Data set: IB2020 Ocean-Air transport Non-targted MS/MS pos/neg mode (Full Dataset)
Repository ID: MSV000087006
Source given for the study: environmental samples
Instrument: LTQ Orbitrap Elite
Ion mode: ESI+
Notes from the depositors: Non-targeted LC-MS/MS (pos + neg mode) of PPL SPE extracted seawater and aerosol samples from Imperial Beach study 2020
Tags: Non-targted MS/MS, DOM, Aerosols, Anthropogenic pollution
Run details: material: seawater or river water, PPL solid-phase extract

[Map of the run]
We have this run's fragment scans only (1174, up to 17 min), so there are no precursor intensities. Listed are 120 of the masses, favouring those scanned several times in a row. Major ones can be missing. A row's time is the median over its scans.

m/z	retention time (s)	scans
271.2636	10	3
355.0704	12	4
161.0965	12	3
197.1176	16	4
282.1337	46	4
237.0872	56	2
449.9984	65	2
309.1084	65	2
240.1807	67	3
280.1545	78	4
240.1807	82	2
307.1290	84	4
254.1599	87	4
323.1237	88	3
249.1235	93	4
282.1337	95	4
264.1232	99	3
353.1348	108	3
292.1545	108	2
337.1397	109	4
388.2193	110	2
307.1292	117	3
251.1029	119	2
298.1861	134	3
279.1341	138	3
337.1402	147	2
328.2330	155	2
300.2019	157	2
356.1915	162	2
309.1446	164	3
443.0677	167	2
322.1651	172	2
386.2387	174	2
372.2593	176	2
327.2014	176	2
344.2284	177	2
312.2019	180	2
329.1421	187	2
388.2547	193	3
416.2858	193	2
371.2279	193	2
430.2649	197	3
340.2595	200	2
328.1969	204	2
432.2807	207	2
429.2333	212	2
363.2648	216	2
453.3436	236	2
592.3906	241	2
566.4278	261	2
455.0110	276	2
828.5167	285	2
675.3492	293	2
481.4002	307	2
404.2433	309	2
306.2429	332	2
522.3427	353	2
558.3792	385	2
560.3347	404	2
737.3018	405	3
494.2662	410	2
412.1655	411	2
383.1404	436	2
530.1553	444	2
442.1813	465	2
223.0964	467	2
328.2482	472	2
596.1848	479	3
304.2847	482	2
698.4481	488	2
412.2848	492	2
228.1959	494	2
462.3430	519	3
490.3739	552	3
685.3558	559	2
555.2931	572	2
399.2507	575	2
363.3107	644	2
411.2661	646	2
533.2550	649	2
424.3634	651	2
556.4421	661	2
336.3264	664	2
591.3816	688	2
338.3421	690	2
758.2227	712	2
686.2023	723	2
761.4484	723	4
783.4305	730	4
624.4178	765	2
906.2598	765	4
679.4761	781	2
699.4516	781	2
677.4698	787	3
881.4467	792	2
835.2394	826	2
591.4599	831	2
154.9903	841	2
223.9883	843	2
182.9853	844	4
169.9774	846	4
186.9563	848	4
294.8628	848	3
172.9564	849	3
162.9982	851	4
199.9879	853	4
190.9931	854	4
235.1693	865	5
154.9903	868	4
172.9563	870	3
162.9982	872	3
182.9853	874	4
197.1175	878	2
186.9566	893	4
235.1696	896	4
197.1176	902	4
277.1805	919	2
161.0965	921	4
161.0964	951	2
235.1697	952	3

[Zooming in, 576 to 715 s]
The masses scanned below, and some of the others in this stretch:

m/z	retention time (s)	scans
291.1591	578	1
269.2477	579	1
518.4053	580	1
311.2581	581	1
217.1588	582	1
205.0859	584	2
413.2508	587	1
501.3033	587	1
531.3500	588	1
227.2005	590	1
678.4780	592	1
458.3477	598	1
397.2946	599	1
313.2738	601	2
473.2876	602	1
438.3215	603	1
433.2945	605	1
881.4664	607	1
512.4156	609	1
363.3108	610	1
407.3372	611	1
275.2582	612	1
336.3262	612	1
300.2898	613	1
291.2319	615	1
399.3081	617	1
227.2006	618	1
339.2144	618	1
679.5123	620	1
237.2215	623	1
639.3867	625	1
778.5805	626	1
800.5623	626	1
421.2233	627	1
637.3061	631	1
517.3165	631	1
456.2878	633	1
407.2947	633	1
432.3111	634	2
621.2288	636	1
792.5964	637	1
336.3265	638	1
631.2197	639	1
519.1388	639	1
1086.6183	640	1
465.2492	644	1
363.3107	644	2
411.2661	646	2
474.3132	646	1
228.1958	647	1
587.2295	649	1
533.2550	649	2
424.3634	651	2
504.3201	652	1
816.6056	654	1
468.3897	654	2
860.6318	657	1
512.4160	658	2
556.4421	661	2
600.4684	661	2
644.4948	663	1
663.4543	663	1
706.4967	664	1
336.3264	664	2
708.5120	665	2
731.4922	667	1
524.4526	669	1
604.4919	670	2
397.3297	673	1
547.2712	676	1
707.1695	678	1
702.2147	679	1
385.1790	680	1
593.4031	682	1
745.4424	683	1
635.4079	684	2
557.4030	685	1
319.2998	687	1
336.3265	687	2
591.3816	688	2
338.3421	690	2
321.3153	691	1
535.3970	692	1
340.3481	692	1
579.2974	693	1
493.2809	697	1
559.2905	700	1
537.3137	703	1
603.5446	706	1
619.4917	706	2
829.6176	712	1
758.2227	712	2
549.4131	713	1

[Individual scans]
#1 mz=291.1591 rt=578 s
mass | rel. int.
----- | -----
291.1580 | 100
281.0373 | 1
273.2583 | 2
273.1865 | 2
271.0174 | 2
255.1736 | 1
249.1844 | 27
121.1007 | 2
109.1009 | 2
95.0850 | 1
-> Best ion formula, uncertain: C17H23O4+. This scan alone may not settle the call.

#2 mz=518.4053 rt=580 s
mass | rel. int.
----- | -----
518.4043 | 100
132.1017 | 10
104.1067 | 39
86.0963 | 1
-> Tentatively LDGCC 18:0, CCCCCCCCCCCCCCCCCC(=O)OCC(O)COC(OCC[N+](C)(C)C)C(=O)[O-] or a related isomer (C28H55NO7, [M+H]+). Estimated probability 0.61.
Peaks: 518.4043 = C28H56NO7+ precursor; 132.1017 = C6H14NO2+; 104.1067 = C5H14NO+

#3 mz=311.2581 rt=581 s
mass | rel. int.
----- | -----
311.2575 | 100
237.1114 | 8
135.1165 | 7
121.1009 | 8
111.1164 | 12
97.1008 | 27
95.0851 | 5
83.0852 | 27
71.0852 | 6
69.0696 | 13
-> Ion C19H35O3+, likely [M+H-H2O]+ of C19H36O4; structure open. Estimated probability 0.86. Class: Glycerolipids.
Peaks: 311.2575 = C19H35O3+ precursor; 135.1165 = C10H15+; 121.1009 = C9H13+; 111.1164 = C8H15+; 97.1008 = C7H13+; 95.0851 = C7H11+; 83.0852 = C6H11+; 71.0852 = C5H11+; 69.0696 = C5H9+

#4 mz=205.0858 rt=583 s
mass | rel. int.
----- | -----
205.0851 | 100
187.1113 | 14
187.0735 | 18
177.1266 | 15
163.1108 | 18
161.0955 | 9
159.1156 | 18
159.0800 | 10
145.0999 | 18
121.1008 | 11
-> Best ion formula, uncertain: C12H13O3+.

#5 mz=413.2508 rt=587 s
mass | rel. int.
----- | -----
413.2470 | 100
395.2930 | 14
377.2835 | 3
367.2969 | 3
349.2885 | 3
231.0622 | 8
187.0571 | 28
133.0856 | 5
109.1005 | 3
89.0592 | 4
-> Fragments with one fitting formula: 133.0856 C6H13O3+, 109.1005 C8H13+, 89.0592 C4H9O2+.

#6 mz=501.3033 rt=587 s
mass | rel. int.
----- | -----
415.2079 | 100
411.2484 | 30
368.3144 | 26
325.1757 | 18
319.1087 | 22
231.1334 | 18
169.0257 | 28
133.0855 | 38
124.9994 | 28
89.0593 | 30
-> Best ion formula, uncertain: C22H41N6O7+. This spectrum alone may not be enough to confirm it. Estimated probability 0.54.
Peaks: 325.1757 = C16H25N2O5+; 231.1334 = C10H19N2O4+; 133.0855 = C6H13O3+; 89.0593 = C4H9O2+

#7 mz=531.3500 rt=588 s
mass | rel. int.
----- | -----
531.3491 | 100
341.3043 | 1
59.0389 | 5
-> Composition C26H52NaO9+; not identified further. Another ion of the same compound would help confirm this.

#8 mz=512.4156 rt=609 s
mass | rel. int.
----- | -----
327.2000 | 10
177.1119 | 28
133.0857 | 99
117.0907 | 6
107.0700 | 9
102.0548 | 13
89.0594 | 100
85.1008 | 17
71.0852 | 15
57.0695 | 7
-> Tentatively Dodecylheptaglycol, CCCCCCCCCCCCOCCOCCOCCOCCOCCOCCOCCO or a related isomer (C26H54O8, [M+NH4]+). Estimated probability 0.68. Class: Organooxygen compounds.
Peaks: 327.2000 = C14H31O8+; 177.1119 = C8H17O4+; 133.0857 = C6H13O3+; 117.0907 = C6H13O2+; 107.0700 = C4H11O3+; 89.0594 = C4H9O2+; 85.1008 = C6H13+; 71.0852 = C5H11+; 57.0695 = C4H9+

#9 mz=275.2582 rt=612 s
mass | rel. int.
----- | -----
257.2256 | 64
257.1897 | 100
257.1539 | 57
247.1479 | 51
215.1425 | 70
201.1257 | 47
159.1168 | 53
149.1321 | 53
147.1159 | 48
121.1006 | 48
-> Composition C16H35O3+; not identified further. This scan alone may not settle the call.

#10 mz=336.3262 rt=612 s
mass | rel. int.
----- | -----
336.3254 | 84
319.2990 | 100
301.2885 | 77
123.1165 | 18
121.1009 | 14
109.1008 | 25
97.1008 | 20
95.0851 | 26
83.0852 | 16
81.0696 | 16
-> Composition C22H42NO+; not identified further. Estimated probability 0.99.
Peaks: 336.3254 = C22H42NO+ precursor; 319.2990 = C22H39O+; 301.2885 = C22H37+; 123.1165 = C9H15+; 121.1009 = C9H13+; 109.1008 = C8H13+; 97.1008 = C7H13+; 95.0851 = C7H11+; 83.0852 = C6H11+; 81.0696 = C6H9+

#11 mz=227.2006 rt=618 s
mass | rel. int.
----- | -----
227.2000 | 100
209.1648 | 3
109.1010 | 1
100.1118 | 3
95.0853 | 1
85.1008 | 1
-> Best ion formula, uncertain: C14H27O2+. This scan alone may not settle the call.

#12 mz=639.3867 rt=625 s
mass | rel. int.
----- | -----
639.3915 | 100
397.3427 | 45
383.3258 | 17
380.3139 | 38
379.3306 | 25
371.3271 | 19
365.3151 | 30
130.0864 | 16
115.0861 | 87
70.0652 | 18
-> Fragments with one fitting formula: 115.0861 C5H11N2O+, 70.0652 C4H8N+.

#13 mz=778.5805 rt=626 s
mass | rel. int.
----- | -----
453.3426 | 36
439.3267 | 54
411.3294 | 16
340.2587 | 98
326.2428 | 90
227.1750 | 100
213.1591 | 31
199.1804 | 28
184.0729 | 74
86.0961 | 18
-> Fragments with one fitting formula: 86.0961 C5H12N+.

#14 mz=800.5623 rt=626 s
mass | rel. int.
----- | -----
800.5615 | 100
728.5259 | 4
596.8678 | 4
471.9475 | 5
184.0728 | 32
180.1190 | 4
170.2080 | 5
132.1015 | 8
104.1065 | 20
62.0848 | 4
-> Fragments with one fitting formula: 132.1015 C6H14NO2+, 104.1065 C5H14NO+.

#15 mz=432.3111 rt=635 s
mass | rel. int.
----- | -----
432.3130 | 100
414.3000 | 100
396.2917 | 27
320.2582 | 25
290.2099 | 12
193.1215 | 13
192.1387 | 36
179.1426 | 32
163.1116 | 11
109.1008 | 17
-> Neutral losses: H2O to 414.3000. Fragments with one fitting formula: 163.1116 C11H15O+, 109.1008 C8H13+.

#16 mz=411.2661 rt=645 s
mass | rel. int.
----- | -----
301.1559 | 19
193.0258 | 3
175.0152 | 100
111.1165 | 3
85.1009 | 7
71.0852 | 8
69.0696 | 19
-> Fragments with one fitting formula: 85.1009 C6H13+, 71.0852 C5H11+, 69.0696 C5H9+. Formula candidates: C23H40O4P+ 0.41.

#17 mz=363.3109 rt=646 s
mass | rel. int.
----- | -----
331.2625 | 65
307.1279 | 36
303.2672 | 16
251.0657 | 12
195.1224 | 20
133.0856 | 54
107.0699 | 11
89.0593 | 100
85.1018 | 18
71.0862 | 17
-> Best ion formula, uncertain: C20H43O5+. Another ion of the same compound would help confirm this. Estimated probability 0.51.
Peaks: 195.1224 = C8H19O5+; 107.0699 = C4H11O3+; 85.1018 = C6H13+; 71.0862 = C5H11+

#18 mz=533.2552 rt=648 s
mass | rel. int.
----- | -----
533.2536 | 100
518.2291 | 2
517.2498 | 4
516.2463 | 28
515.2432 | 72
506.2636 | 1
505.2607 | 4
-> Best ion formula, uncertain: C33H33N4O3+. Estimated probability 0.60.
Peaks: 533.2536 = C33H33N4O3+ precursor; 515.2432 = C33H31N4O2+

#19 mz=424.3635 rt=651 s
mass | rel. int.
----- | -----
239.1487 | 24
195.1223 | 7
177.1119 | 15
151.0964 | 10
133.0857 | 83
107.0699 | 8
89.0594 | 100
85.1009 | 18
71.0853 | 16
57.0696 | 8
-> Likely Laureth-5, CCCCCCCCCCCCOCCOCCOCCOCCOCCO or a close isomer (C22H46O6, [M+NH4]+). Estimated probability 0.81. Class: Organooxygen compounds.
Peaks: 239.1487 = C10H23O6+; 195.1223 = C8H19O5+; 151.0964 = C6H15O4+; 107.0699 = C4H11O3+; 85.1009 = C6H13+; 71.0853 = C5H11+; 57.0696 = C4H9+

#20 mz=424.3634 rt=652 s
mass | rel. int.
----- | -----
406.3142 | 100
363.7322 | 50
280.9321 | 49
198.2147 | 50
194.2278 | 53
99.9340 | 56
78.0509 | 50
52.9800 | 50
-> Composition C22H50NO6+; not identified further. This scan alone may not settle the call.

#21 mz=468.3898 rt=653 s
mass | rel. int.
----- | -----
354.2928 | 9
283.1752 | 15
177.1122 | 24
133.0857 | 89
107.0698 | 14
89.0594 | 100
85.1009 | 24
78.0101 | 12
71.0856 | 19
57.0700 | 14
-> Tentatively Hexaethylene glycol monododecyl ether, CCCCCCCCCCCCOCCOCCOCCOCCOCCOCCO or a related isomer (C24H50O7, [M+NH4]+). Estimated probability 0.53. Class: Organooxygen compounds.
Peaks: 283.1752 = C12H27O7+; 107.0698 = C4H11O3+; 85.1009 = C6H13+; 71.0856 = C5H11+; 57.0700 = C4H9+

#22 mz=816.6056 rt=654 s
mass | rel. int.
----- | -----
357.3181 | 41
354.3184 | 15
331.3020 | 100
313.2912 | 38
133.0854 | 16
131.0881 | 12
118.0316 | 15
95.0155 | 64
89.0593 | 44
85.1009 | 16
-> Fragments with one fitting formula: 133.0854 C6H13O3+, 89.0593 C4H9O2+, 85.1009 C6H13+.

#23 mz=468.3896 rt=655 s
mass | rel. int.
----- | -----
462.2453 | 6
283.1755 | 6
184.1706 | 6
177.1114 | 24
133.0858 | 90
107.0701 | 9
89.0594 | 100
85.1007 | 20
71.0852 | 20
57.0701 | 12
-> Tentatively Hexaethylene glycol monododecyl ether, CCCCCCCCCCCCOCCOCCOCCOCCOCCOCCO or a related isomer (C24H50O7, [M+NH4]+). Estimated probability 0.54. Class: Organooxygen compounds.
Peaks: 107.0701 = C4H11O3+; 85.1007 = C6H13+; 71.0852 = C5H11+; 57.0701 = C4H9+

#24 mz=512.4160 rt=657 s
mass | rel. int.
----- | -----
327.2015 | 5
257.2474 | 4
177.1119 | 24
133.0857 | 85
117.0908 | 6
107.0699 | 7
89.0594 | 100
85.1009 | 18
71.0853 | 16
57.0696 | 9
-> Tentatively Dodecylheptaglycol, CCCCCCCCCCCCOCCOCCOCCOCCOCCOCCOCCO or a related isomer (C26H54O8, [M+NH4]+). Estimated probability 0.69. Class: Organooxygen compounds.
Peaks: 257.2474 = C16H33O2+; 177.1119 = C8H17O4+; 133.0857 = C6H13O3+; 117.0908 = C6H13O2+; 107.0699 = C4H11O3+; 89.0594 = C4H9O2+; 85.1009 = C6H13+; 71.0853 = C5H11+; 57.0696 = C4H9+

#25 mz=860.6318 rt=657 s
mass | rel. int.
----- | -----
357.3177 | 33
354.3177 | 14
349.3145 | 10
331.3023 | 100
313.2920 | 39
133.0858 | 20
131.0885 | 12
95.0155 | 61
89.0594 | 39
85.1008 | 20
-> Best ion formula, uncertain: C43H90NO15+. This spectrum alone may not be enough to confirm it.

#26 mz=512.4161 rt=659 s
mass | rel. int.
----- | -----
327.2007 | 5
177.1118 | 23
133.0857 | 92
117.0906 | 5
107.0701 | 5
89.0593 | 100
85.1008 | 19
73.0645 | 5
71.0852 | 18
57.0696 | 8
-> Tentatively Dodecylheptaglycol, CCCCCCCCCCCCOCCOCCOCCOCCOCCOCCOCCO or a related isomer (C26H54O8, [M+NH4]+). Estimated probability 0.69. Class: Organooxygen compounds.
Peaks: 327.2007 = C14H31O8+; 177.1118 = C8H17O4+; 133.0857 = C6H13O3+; 117.0906 = C6H13O2+; 107.0701 = C4H11O3+; 89.0593 = C4H9O2+; 85.1008 = C6H13+; 73.0645 = C4H9O+; 71.0852 = C5H11+; 57.0696 = C4H9+

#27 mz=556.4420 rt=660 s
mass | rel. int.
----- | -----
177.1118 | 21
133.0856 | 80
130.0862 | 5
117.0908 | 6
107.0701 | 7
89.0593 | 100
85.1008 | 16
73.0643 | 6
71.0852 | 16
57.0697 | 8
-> Likely Octaethylene glycol monododecyl ether, CCCCCCCCCCCCOCCOCCOCCOCCOCCOCCOCCOCCO or a close isomer (C28H58O9, [M+NH4]+). Estimated probability 0.73. Class: Organooxygen compounds.
Peaks: 177.1118 = C8H17O4+; 133.0856 = C6H13O3+; 117.0908 = C6H13O2+; 107.0701 = C4H11O3+; 89.0593 = C4H9O2+; 85.1008 = C6H13+; 73.0643 = C4H9O+; 71.0852 = C5H11+; 57.0697 = C4H9+

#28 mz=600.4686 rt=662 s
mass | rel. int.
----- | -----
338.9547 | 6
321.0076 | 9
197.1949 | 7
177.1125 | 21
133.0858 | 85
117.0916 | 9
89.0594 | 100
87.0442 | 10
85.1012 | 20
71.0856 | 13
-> Likely Polidocanol, CCCCCCCCCCCCOCCOCCOCCOCCOCCOCCOCCOCCOCCO or a close isomer (C30H62O10, [M+NH4]+). Estimated probability 0.80. Class: Organooxygen compounds. This scan alone may not settle the call.
Peaks: 177.1125 = C8H17O4+; 133.0858 = C6H13O3+; 117.0916 = C6H13O2+; 89.0594 = C4H9O2+; 87.0442 = C4H7O2+; 85.1012 = C6H13+; 71.0856 = C5H11+

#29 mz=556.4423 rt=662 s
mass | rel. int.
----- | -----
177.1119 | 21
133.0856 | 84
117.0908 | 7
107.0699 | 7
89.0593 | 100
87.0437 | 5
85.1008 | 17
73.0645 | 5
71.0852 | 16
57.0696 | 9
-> Tentatively Octaethylene glycol monododecyl ether, CCCCCCCCCCCCOCCOCCOCCOCCOCCOCCOCCOCCO or a related isomer (C28H58O9, [M+NH4]+). Estimated probability 0.57. Class: Organooxygen compounds.
Peaks: 177.1119 = C8H17O4+; 133.0856 = C6H13O3+; 117.0908 = C6H13O2+; 107.0699 = C4H11O3+; 89.0593 = C4H9O2+; 87.0437 = C4H7O2+; 85.1008 = C6H13+; 73.0645 = C4H9O+; 71.0852 = C5H11+; 57.0696 = C4H9+

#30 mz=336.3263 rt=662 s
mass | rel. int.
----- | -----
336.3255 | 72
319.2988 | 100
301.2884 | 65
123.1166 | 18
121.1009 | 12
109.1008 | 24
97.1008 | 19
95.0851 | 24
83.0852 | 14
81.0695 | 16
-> Composition C22H42NO+; not identified further. Estimated probability 0.99.
Peaks: 336.3255 = C22H42NO+ precursor; 319.2988 = C22H39O+; 301.2884 = C22H37+; 123.1166 = C9H15+; 121.1009 = C9H13+; 109.1008 = C8H13+; 97.1008 = C7H13+; 95.0851 = C7H11+; 83.0852 = C6H11+; 81.0695 = C6H9+

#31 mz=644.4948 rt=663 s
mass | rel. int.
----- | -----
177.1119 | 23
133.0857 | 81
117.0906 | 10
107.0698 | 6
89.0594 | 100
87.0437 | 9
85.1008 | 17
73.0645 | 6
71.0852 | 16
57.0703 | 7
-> Tentatively CCCCCCCCCCCCOCCOCCOCCOCCOCCOCCOCCOCCOCCOCCO or a related isomer (C32H66O11, [M+NH4]+). Estimated probability 0.52. Class: Organooxygen compounds.
Peaks: 177.1119 = C8H17O4+; 133.0857 = C6H13O3+; 117.0906 = C6H13O2+; 107.0698 = C4H11O3+; 89.0594 = C4H9O2+; 87.0437 = C4H7O2+; 85.1008 = C6H13+; 73.0645 = C4H9O+; 71.0852 = C5H11+; 57.0703 = C4H9+

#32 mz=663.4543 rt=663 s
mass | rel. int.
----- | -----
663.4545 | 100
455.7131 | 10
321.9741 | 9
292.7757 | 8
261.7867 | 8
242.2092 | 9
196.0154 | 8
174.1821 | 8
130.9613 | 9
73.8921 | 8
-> Composition C42H64O4P+; not identified further. This scan alone may not settle the call.

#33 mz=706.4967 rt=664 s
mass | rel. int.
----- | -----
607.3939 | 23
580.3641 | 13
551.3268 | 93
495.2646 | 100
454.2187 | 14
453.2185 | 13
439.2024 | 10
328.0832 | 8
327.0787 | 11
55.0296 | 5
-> Formula candidates: C44H69NO4P+ 0.09.

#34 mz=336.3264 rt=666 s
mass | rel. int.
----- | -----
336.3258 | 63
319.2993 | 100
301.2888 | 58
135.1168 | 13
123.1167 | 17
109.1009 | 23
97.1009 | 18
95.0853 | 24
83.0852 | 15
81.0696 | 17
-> Composition C22H42NO+; not identified further. Estimated probability 0.99.
Peaks: 336.3258 = C22H42NO+ precursor; 319.2993 = C22H39O+; 301.2888 = C22H37+; 135.1168 = C10H15+; 123.1167 = C9H15+; 109.1009 = C8H13+; 97.1009 = C7H13+; 95.0853 = C7H11+; 83.0852 = C6H11+; 81.0696 = C6H9+

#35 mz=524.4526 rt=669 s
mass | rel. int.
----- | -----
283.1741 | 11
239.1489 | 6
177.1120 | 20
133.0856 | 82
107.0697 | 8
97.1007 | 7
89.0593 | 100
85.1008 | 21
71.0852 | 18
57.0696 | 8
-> Tentatively CCCCCCCCCCCCCCCCOCCOCCOCCOCCOCCOCCO or a related isomer (C28H58O7, [M+NH4]+). Estimated probability 0.56. Class: Organooxygen compounds.
Peaks: 283.1741 = C12H27O7+; 239.1489 = C10H23O6+; 107.0697 = C4H11O3+; 97.1007 = C7H13+; 85.1008 = C6H13+; 71.0852 = C5H11+; 57.0696 = C4H9+

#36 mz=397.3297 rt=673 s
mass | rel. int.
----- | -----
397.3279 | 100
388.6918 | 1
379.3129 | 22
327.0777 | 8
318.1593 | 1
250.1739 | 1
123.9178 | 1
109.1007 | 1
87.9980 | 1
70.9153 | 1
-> Composition C22H46NaO4+; not identified further. Another ion of the same compound would help confirm this.

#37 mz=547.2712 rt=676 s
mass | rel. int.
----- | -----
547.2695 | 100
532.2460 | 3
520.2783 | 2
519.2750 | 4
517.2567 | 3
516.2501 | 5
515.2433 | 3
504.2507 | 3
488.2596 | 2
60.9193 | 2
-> Best ion formula, uncertain: C34H35N4O3+. Estimated probability 0.54.
Candidates for C34H34N4O3 [M+H]+, with the chance of each: C=CC1=C(C)C2=NC1=CC1=NC(=CC3=C(C)C4=C(O)C5(OC)C(=O)CCC6C(=C5C4=N3)NC(=C2)C6C)C(CC)=C1C 0.45; not listed 0.55
Peaks: 547.2695 = C34H35N4O3+ precursor; 532.2460 = C33H32N4O3+•; 519.2750 = C33H35N4O2+; 517.2567 = C33H33N4O2+; 516.2501 = C33H32N4O2+•; 515.2433 = C33H31N4O2+

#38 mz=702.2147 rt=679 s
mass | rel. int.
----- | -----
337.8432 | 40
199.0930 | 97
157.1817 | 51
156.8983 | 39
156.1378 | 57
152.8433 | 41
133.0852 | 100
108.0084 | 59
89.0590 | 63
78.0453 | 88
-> Likely siloxane background ion. This scan alone may not settle the call. Estimated probability 0.93.

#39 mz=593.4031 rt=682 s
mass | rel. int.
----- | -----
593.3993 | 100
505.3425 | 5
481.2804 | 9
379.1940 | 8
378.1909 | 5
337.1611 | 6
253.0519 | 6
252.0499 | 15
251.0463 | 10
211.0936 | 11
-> Composition C32H58NaO8+; not identified further. This scan alone may not settle the call.

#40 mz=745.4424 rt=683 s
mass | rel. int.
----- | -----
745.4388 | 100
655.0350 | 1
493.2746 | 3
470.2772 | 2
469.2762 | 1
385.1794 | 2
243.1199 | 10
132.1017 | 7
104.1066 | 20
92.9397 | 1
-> Fragments with one fitting formula: 132.1017 C6H14NO2+, 104.1066 C5H14NO+.

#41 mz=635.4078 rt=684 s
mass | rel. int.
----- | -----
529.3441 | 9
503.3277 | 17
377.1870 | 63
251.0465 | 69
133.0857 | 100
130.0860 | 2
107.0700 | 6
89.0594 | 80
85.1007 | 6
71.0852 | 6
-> Fragments with one fitting formula: 133.0857 C6H13O3+, 107.0700 C4H11O3+, 89.0594 C4H9O2+, 85.1007 C6H13+, 71.0852 C5H11+.

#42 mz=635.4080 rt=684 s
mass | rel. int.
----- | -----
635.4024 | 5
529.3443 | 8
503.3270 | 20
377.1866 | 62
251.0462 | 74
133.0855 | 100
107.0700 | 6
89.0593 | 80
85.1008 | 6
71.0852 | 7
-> Fragments with one fitting formula: 133.0855 C6H13O3+, 107.0700 C4H11O3+, 89.0593 C4H9O2+, 85.1008 C6H13+, 71.0852 C5H11+.

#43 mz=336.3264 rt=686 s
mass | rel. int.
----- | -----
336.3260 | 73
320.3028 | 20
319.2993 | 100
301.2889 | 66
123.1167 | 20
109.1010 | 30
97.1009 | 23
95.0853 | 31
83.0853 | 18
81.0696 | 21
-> A weak lead: FA 22:2 amide, C22H41NO, [M+H]+. Estimated probability 0.62.
Peaks: 336.3260 = C22H42NO+ precursor; 319.2993 = C22H39O+; 301.2889 = C22H37+; 123.1167 = C9H15+; 109.1010 = C8H13+; 97.1009 = C7H13+; 95.0853 = C7H11+; 83.0853 = C6H11+; 81.0696 = C6H9+

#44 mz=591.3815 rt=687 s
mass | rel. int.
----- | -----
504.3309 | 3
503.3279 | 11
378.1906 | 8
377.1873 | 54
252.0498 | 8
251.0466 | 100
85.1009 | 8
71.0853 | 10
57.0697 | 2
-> Fragments with one fitting formula: 85.1009 C6H13+, 71.0853 C5H11+.

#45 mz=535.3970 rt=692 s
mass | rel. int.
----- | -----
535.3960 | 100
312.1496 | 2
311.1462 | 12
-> Best ion formula, uncertain: C30H56NaO6+. Estimated probability 0.68.
Candidates for C30H56O6 [M+Na]+, with the chance of each: tris(2-ethylhexyl) propane-1,2,3-tricarboxylate, CCCCC(CC)COC(=O)CC(CC(=O)OCC(CC)CCCC)C(=O)OCC(CC)CCCC 0.21; CCCCC(CC)COC(=O)CC(C(=O)OCC(CC)CCCC)C(C(=O)OC)C(CC)CCCC 0.03; not listed 0.76
Peaks: 535.3960 = C30H56NaO6+ precursor; 311.1462 = C14H24NaO6+

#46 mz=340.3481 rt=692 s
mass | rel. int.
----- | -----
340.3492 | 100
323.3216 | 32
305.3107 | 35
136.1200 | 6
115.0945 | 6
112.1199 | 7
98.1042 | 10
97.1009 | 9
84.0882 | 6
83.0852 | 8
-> Neutral losses: NH3 to 323.3216, H2O + NH3 to 305.3107. Fragments with one fitting formula: 97.1009 C7H13+, 83.0852 C6H11+.

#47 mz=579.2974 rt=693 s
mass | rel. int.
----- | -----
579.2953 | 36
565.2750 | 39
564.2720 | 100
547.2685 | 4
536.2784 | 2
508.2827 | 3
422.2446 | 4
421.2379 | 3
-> Ion C35H39N4O4+, likely [M+H]+ of C35H38N4O4; structure open. Estimated probability 0.73.
Candidates for C35H38N4O4 [M+H]+, with the chance of each: CCC1=C(C)C2=NC1=CC1=C(C)C3=C(O)CC(=C4NC(=C(C)C5=NC(=C2)C(C(C)=O)=C5C)C(C)C4CCC(=O)OC)C3=N1 0.14; CCC(O)=C1C2=NC(=C1C)C=C1NC(=C3CC(=O)C4=C(C)C(=CC5=NC(=C2)C(C)=C5CC)N=C34)C(CCC(=O)OC)C1C 0.09; not listed 0.77
Peaks: 579.2953 = C35H39N4O4+ precursor; 564.2720 = C34H36N4O4+•; 547.2685 = C34H35N4O3+

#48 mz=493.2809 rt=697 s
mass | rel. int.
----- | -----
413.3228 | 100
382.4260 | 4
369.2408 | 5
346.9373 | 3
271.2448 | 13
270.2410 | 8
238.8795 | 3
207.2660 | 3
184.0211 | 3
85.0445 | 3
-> Ion C22H46NaO8S+, likely [M+Na]+ of C22H46O8S; structure open. This scan alone may not settle the call. Estimated probability 0.87.
Peaks: 413.3228 = C22H46NaO5+; 271.2448 = C17H35S+

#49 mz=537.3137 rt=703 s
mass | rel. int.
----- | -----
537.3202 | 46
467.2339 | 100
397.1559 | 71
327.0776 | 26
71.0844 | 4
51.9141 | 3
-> Ion C33H46O4P+, likely [M+H]+ of C33H45O4P; structure open. Estimated probability 0.78. Class: Organic phosphoric acids and derivatives.
Candidates for C33H45O4P [M+H]+, with the chance of each: tris[4-(2-methylbutan-2-yl)phenyl] phosphate, CCC(C)(C)c1ccc(OP(=O)(Oc2ccc(C(C)(C)CC)cc2)Oc2ccc(C(C)(C)CC)cc2)cc1 0.49; tris[2-(2-methylbutan-2-yl)phenyl] phosphate, CCC(C)(C)c1ccccc1OP(=O)(Oc1ccccc1C(C)(C)CC)Oc1ccccc1C(C)(C)CC 0.05; not listed 0.46
Peaks: 467.2339 = C28H36O4P+; 397.1559 = C23H26O4P+; 327.0776 = C18H16O4P+; 71.0844 = C5H11+

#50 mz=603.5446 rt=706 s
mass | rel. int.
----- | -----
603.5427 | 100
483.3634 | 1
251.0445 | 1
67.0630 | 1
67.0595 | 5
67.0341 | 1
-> Best ion formula, uncertain: C36H72N2NaO3+. Another ion of the same compound would help confirm this.

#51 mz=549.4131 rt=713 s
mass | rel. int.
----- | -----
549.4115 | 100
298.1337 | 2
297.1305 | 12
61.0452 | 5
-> Best ion formula, uncertain: C31H58NaO6+. This scan alone may not settle the call. Estimated probability 0.87.
Peaks: 549.4115 = C31H58NaO6+ precursor; 297.1305 = C13H22NaO6+

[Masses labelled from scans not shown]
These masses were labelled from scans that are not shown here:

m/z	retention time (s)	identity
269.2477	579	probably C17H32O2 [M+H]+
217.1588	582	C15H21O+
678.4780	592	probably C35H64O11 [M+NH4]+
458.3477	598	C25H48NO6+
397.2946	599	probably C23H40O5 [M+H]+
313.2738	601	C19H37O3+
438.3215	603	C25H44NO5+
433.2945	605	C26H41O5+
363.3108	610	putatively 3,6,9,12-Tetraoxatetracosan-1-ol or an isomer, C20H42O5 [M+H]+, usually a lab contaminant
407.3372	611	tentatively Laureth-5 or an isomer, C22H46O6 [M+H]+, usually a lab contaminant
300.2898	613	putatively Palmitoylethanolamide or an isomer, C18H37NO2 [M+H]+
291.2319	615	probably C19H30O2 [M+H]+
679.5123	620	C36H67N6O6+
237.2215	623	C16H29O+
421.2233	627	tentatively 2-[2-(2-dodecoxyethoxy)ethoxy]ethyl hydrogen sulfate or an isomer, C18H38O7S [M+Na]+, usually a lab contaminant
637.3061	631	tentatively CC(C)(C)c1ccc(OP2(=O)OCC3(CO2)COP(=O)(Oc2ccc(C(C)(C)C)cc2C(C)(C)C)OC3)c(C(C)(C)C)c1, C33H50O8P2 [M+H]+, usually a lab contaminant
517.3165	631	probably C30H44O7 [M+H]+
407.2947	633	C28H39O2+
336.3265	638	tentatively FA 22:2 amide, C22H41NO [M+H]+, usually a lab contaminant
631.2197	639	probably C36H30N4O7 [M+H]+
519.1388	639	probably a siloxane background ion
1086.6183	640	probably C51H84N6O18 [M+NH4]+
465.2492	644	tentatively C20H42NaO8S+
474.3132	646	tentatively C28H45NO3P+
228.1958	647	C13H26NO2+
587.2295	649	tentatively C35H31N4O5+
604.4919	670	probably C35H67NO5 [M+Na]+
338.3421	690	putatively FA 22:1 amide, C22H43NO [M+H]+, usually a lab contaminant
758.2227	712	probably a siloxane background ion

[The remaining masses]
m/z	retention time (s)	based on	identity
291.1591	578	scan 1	tentatively C17H23O4+
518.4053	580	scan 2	tentatively LDGCC 18:0 or an isomer, C28H55NO7 [M+H]+
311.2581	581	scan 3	probably C19H36O4 [M+H-H2O]+
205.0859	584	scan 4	tentatively C12H13O3+
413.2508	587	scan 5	no label
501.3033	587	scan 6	tentatively C22H41N6O7+
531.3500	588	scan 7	probably C26H52NaO9+
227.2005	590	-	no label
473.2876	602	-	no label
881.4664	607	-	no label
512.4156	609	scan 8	tentatively Dodecylheptaglycol or an isomer, C26H54O8 [M+NH4]+, usually a lab contaminant
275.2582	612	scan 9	probably C16H35O3+
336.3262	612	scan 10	C22H42NO+
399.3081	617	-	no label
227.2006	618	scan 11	tentatively C14H27O2+
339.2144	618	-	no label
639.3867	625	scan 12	no label
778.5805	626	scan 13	no label
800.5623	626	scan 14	no label
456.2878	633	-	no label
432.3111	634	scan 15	no label
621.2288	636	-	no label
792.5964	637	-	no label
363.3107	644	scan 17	tentatively C20H43O5+
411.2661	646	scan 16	no label
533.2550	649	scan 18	tentatively C33H33N4O3+
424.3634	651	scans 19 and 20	likely Laureth-5 or an isomer, C22H46O6 [M+NH4]+, usually a lab contaminant
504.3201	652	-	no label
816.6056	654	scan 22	no label
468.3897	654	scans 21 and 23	tentatively Hexaethylene glycol monododecyl ether or an isomer, C24H50O7 [M+NH4]+, usually a lab contaminant
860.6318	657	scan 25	tentatively C43H90NO15+
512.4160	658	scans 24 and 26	tentatively Dodecylheptaglycol or an isomer, C26H54O8 [M+NH4]+, usually a lab contaminant
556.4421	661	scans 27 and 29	likely Octaethylene glycol monododecyl ether or an isomer, C28H58O9 [M+NH4]+, usually a lab contaminant
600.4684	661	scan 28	likely Polidocanol or an isomer, C30H62O10 [M+NH4]+, usually a lab contaminant
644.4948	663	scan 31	tentatively CCCCCCCCCCCCOCCOCCOCCOCCOCCOCCOCCOCCOCCOCCO or an isomer, C32H66O11 [M+NH4]+, usually a lab contaminant
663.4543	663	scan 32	probably C42H64O4P+
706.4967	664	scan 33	no label
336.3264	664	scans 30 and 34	C22H42NO+
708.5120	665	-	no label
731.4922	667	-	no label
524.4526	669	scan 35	tentatively CCCCCCCCCCCCCCCCOCCOCCOCCOCCOCCOCCO or an isomer, C28H58O7 [M+NH4]+, usually a lab contaminant
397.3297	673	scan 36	probably C22H46NaO4+
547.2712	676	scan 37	tentatively C34H35N4O3+
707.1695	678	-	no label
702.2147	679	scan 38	probably a siloxane background ion
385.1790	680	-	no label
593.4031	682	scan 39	probably C32H58NaO8+
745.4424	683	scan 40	no label
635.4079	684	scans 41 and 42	no label
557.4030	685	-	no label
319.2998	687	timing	probably [M+H-NH3]+ of the molecule that gives 336.3265 (tentatively FA 22:2 amide), usually a lab contaminant
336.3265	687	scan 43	tentatively FA 22:2 amide, C22H41NO [M+H]+, usually a lab contaminant
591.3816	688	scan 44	no label
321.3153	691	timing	probably [M+H-NH3]+ of the molecule that gives 338.3421 (putatively FA 22:1 amide), usually a lab contaminant
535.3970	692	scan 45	tentatively C30H56NaO6+
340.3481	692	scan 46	no label
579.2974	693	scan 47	probably C35H38N4O4 [M+H]+
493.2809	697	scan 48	probably C22H46O8S [M+Na]+
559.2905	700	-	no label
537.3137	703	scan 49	probably C33H45O4P [M+H]+
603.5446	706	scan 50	tentatively C36H72N2NaO3+
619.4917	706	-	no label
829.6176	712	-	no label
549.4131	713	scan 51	tentatively C31H58NaO6+

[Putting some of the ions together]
- At 687 s, 2 masses probably come from one molecule, tentatively FA 22:2 amide (C22H41NO), usually a lab contaminant: 336.3265 [M+H]+ and 319.2998 [M+H-NH3]+.
- At 690 s, 2 masses probably come from one molecule, putatively FA 22:1 amide (C22H43NO), usually a lab contaminant: 338.3421 [M+H]+ and 321.3153 [M+H-NH3]+.